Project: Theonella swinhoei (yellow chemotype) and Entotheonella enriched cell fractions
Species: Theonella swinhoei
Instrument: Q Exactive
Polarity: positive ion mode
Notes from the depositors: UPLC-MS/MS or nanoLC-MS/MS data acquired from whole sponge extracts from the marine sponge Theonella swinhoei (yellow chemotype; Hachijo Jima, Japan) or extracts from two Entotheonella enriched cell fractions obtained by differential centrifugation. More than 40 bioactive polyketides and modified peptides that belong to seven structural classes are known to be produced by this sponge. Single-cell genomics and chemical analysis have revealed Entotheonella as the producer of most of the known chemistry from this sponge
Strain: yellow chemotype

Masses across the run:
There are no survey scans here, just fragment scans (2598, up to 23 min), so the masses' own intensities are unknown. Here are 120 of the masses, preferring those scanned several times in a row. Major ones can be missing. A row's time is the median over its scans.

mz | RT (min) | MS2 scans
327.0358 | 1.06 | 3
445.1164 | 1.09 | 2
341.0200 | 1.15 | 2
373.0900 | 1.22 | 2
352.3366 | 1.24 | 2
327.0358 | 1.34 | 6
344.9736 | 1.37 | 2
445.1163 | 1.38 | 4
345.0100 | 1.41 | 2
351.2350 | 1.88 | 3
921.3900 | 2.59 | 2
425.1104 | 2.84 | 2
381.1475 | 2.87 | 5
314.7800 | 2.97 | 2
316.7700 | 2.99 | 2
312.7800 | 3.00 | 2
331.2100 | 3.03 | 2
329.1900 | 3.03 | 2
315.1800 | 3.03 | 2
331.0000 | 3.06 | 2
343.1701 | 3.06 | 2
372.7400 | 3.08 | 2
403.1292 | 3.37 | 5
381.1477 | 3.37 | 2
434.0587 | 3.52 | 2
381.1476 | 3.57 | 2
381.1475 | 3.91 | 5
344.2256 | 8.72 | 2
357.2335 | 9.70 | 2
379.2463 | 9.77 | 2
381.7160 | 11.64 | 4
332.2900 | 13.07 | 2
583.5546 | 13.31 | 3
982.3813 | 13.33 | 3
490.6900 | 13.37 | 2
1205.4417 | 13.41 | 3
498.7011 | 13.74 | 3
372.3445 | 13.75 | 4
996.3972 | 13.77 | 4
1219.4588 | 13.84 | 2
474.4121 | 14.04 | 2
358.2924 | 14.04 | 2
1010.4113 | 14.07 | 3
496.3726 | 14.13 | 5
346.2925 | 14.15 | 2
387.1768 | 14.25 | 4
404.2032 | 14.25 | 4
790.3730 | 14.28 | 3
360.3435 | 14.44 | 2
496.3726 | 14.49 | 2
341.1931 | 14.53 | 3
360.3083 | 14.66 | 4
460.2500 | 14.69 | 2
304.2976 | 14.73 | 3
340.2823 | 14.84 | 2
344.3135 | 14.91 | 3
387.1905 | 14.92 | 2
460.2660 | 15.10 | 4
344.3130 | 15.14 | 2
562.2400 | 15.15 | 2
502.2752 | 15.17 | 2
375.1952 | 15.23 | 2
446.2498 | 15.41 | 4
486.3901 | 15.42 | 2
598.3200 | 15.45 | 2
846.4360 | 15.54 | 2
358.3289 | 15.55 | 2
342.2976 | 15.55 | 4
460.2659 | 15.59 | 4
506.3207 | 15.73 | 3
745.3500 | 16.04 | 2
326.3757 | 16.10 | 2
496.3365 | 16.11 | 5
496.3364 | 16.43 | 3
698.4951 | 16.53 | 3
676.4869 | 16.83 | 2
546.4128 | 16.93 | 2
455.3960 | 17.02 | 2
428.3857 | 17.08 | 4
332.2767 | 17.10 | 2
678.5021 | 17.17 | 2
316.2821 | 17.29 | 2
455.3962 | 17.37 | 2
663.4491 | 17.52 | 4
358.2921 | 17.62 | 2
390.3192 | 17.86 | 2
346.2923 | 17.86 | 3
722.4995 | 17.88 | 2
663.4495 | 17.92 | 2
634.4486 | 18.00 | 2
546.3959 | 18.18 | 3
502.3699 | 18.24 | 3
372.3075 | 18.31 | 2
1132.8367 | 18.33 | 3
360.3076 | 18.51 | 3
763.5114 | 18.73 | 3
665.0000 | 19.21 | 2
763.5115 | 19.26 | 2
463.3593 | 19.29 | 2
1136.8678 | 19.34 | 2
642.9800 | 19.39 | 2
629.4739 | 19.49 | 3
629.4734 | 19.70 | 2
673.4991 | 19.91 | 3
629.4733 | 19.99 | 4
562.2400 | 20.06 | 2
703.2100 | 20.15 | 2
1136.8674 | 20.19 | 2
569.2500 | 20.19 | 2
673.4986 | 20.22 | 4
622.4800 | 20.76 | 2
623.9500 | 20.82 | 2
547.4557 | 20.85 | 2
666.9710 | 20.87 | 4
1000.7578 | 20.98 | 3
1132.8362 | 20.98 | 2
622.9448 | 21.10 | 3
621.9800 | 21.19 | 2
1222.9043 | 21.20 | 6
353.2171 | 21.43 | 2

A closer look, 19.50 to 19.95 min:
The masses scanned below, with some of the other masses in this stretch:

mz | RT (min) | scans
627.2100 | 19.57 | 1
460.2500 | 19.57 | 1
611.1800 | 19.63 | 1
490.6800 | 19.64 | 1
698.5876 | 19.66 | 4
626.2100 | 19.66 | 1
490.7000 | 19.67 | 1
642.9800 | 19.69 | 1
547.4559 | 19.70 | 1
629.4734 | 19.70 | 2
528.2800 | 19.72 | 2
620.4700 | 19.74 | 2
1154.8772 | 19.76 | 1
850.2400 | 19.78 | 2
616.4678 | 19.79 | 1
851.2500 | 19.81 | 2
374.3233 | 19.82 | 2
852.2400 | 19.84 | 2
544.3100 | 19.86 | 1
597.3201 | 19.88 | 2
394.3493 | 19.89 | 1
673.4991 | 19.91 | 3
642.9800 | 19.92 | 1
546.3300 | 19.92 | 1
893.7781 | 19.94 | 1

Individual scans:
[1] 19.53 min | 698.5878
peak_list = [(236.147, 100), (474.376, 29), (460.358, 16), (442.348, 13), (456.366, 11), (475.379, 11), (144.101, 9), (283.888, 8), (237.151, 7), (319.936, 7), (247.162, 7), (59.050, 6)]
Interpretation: [M+H]+ of DGTS 31:0, C41H79NO7 (rule-based lipid annotation). Only the total of carbons and double bonds is known.
Assigned peaks: m/z 474.376 C26H52NO6+; m/z 456.366 C26H50NO5+; m/z 236.147 C10H22NO5+; m/z 144.101 C7H14NO2+; m/z 59.050 C3H7O+

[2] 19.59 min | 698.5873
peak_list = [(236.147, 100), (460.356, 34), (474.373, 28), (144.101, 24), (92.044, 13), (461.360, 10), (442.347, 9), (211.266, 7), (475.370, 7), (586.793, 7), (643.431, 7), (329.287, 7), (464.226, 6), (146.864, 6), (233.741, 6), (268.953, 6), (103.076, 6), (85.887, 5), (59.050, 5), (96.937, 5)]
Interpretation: DGTS or DGTA betaine lipid; DGTS 31:0; C41H79NO7; [M+H]+.
Assigned peaks: m/z 236.147 C10H22NO5+; m/z 144.101 C7H14NO2+; m/z 103.076 C5H11O2+; m/z 59.050 C3H7O+

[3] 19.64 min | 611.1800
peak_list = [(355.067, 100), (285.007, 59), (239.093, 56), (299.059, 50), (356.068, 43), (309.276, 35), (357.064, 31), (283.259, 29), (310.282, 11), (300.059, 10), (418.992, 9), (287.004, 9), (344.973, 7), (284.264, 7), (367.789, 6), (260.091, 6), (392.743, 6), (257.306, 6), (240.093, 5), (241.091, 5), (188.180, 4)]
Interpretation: Likely siloxane background ion. (p = 0.95)

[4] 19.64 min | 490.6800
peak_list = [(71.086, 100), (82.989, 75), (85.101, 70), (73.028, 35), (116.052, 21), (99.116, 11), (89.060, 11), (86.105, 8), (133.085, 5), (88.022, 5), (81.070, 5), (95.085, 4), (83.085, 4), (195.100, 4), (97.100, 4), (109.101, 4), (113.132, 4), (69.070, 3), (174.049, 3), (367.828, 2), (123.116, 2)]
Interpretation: Small ions: 99.116 C7H15+, 89.060 C4H9O2+, 85.101 C6H13+, 73.028 C3H5O2+, 71.086 C5H11+. No confident formula. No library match.

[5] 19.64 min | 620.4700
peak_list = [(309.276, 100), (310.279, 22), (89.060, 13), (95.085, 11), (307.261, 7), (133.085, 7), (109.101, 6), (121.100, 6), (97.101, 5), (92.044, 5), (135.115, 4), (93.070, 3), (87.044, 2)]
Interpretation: Likely formula C33H62O9 ([M+NH4]+, ion C33H66NO9+). (p = 0.95).
Chance of each structure for C33H62O9 [M+NH4]+: CCCCCCCCC=CCCCCCCCC(=O)OCCOCC(OCCO)C1CCC(OCCO)C1OCCO 0.11; other 0.89
Assigned peaks: m/z 309.276 C20H37O2+; m/z 307.261 C20H35O2+; m/z 121.100 C9H13+; m/z 109.101 C8H13+; m/z 97.101 C7H13+; m/z 95.085 C7H11+

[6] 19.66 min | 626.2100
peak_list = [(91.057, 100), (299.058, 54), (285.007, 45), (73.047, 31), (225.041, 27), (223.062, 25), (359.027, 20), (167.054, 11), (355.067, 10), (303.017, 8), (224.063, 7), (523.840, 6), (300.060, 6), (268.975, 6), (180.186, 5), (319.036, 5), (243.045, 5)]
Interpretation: Likely siloxane background ion. (p = 0.95)

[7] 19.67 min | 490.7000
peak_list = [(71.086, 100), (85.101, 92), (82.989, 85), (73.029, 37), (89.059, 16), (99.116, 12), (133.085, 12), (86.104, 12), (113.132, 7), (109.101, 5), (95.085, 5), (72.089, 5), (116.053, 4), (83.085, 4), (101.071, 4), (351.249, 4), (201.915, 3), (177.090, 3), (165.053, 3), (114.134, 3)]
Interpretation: Small ions: 133.085 C6H13O3+, 113.132 C8H17+, 109.101 C8H13+, 99.116 C7H15+, 95.085 C7H11+, 89.059 C4H9O2+, 85.101 C6H13+, 73.029 C3H5O2+, 71.086 C5H11+. Often a marker: 89.059 (polyethylene glycol unit); isomers are possible. No confident formula. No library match.

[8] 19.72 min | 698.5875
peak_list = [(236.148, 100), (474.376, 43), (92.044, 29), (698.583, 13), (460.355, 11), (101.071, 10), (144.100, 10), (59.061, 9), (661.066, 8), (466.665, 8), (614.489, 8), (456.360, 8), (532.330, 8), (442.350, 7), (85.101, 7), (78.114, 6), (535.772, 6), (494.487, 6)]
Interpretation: Fragments are those of a DGTS or DGTA betaine lipid. Mass fits DGTS 31:0, C41H79NO7, as [M+H]+.
Assigned peaks: m/z 698.583 C41H80NO7+ (precursor); m/z 474.376 C26H52NO6+; m/z 442.350 C25H48NO5+; m/z 236.148 C10H22NO5+; m/z 144.100 C7H14NO2+; m/z 85.101 C6H13+

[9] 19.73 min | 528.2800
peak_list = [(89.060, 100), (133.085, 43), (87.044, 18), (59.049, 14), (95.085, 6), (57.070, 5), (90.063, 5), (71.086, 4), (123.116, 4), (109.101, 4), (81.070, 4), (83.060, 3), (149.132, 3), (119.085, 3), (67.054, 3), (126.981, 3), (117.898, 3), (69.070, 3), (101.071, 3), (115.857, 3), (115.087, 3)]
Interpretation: Small ions: 95.085 C7H11+, 89.060 C4H9O2+, 87.044 C4H7O2+, 59.049 C3H7O+, 57.070 C4H9+. Often a marker: 89.060 (polyethylene glycol unit); isomers are possible. No confident formula. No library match.

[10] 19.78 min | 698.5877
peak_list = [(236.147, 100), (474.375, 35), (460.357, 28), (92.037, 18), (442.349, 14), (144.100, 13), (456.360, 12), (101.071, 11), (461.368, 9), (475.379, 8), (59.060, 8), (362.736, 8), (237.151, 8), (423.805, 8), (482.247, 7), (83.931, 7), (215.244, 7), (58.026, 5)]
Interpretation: Level 3: DGTS 31:0 | C41H79NO7 | [M+H]+. Only the total of carbons and double bonds is known.
Assigned peaks: m/z 474.375 C26H52NO6+; m/z 442.349 C25H48NO5+; m/z 236.147 C10H22NO5+; m/z 144.100 C7H14NO2+

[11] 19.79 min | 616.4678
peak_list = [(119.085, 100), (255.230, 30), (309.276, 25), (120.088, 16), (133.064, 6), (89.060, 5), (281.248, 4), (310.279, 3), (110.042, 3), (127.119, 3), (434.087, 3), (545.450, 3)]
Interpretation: Small ions: 119.085 C9H11+, 89.060 C4H9O2+. No confident formula. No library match.

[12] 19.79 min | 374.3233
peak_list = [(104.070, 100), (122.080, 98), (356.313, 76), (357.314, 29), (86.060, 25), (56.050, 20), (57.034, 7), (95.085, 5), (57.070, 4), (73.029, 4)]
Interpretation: Likely formula C21H43NO4 ([M+H]+, ion C21H44NO4+). (p = 0.95).
Assigned peaks: m/z 356.313 C21H42NO3+; m/z 122.080 C4H12NO3+; m/z 104.070 C4H10NO2+; m/z 95.085 C7H11+; m/z 86.060 C4H8NO+; m/z 57.034 C3H5O+; m/z 56.050 C3H6N+

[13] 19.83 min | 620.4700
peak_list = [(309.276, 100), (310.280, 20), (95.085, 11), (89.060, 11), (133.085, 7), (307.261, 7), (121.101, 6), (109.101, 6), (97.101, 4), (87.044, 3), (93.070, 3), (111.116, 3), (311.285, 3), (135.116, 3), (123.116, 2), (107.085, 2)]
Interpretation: Likely formula C33H62O9 ([M+NH4]+, ion C33H66NO9+). (p = 0.95).
Chance of each structure for C33H62O9 [M+NH4]+: CCCCCCCCC=CCCCCCCCC(=O)OCCOCC(OCCO)C1CCC(OCCO)C1OCCO 0.11; other 0.89
Assigned peaks: m/z 309.276 C20H37O2+; m/z 307.261 C20H35O2+; m/z 121.101 C9H13+; m/z 109.101 C8H13+; m/z 97.101 C7H13+; m/z 95.085 C7H11+

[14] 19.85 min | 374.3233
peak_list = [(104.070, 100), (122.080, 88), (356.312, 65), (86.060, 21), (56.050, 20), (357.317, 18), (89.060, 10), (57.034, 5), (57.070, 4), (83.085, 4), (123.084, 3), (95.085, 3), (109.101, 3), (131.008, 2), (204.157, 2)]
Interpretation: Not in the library, but it fragments like Thr-C17:0 (CCCCCCCCCCCCCCCCC(=O)NC(C(=O)O)C(C)O) offset by +2.0157 = +H2. So [M+H]+ of C21H43NO4. The scaffold is a hypothesis.
Assigned peaks: m/z 356.312 C21H42NO3+; m/z 122.080 C4H12NO3+; m/z 109.101 C8H13+; m/z 104.070 C4H10NO2+; m/z 95.085 C7H11+; m/z 86.060 C4H8NO+; m/z 83.085 C6H11+

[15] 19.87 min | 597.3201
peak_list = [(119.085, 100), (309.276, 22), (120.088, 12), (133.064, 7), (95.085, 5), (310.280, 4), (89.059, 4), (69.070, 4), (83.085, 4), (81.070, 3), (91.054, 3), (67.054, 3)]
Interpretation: Small ions: 119.085 C9H11+. No confident formula. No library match.

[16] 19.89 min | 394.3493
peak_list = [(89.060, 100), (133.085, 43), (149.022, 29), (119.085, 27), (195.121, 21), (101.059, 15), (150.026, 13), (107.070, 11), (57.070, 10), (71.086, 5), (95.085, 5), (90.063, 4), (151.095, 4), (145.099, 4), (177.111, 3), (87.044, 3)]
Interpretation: Likely formula C21H44O5 ([M+NH4]+, ion C21H48NO5+). (p = 0.88). Likely class: Organooxygen compounds.
Chance of each structure for C21H44O5 [M+NH4]+: 2-[2-[2-(2-tridecoxyethoxy)ethoxy]ethoxy]ethanol, CCCCCCCCCCCCCOCCOCCOCCOCCO 0.16; CCCCCCCCCCCC(C)OCCOCCOCCOCCO (in silico) 0.03; other 0.81
Assigned peaks: m/z 151.095 C6H15O4+; m/z 119.085 C9H11+; m/z 107.070 C4H11O3+; m/z 101.059 C5H9O2+; m/z 95.085 C7H11+; m/z 71.086 C5H11+; m/z 57.070 C4H9+

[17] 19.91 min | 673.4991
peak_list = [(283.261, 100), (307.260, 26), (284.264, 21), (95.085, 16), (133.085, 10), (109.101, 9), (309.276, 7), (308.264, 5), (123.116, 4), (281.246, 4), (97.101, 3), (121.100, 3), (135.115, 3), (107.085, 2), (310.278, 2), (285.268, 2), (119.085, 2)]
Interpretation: Formula candidates: C41H69O7+ 0.75. If right, neutral C41H68O7, [M+H]+. Under C41H69O7+: assigned product ions: 309.276 C20H37O2+, 307.260 C20H35O2+, 283.261 C18H35O2+, 281.246 C18H33O2+, 123.116 C9H15+, 109.101 C8H13+, 95.085 C7H11+. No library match.

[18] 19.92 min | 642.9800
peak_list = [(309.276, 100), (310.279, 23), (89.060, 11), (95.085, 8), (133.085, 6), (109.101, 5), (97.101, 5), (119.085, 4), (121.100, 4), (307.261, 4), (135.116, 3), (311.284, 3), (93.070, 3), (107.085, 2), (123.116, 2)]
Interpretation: Small ions: 95.085 C7H11+, 89.060 C4H9O2+. No confident formula. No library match.

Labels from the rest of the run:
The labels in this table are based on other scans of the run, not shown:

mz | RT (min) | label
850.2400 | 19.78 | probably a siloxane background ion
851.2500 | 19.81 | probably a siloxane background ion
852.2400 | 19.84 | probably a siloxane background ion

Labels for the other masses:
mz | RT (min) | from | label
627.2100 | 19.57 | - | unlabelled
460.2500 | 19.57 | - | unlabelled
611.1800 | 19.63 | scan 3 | probably a siloxane background ion
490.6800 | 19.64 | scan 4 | unlabelled
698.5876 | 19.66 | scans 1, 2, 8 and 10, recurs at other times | DGTS 31:0, C41H79NO7 [M+H]+ (perhaps background, or a peak's tail)
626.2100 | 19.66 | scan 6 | probably a siloxane background ion
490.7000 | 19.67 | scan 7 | unlabelled
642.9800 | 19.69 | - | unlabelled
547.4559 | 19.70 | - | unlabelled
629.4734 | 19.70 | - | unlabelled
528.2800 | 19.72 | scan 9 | unlabelled
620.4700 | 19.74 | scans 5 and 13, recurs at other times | probably C33H62O9 [M+NH4]+ (perhaps background, or a peak's tail)
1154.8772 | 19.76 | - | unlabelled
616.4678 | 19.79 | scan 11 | unlabelled
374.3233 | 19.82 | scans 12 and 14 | probably C21H43NO4 [M+H]+
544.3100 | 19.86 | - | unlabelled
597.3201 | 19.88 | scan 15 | unlabelled
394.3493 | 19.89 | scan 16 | probably C21H44O5 [M+NH4]+
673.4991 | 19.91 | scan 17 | unlabelled
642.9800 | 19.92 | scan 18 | unlabelled
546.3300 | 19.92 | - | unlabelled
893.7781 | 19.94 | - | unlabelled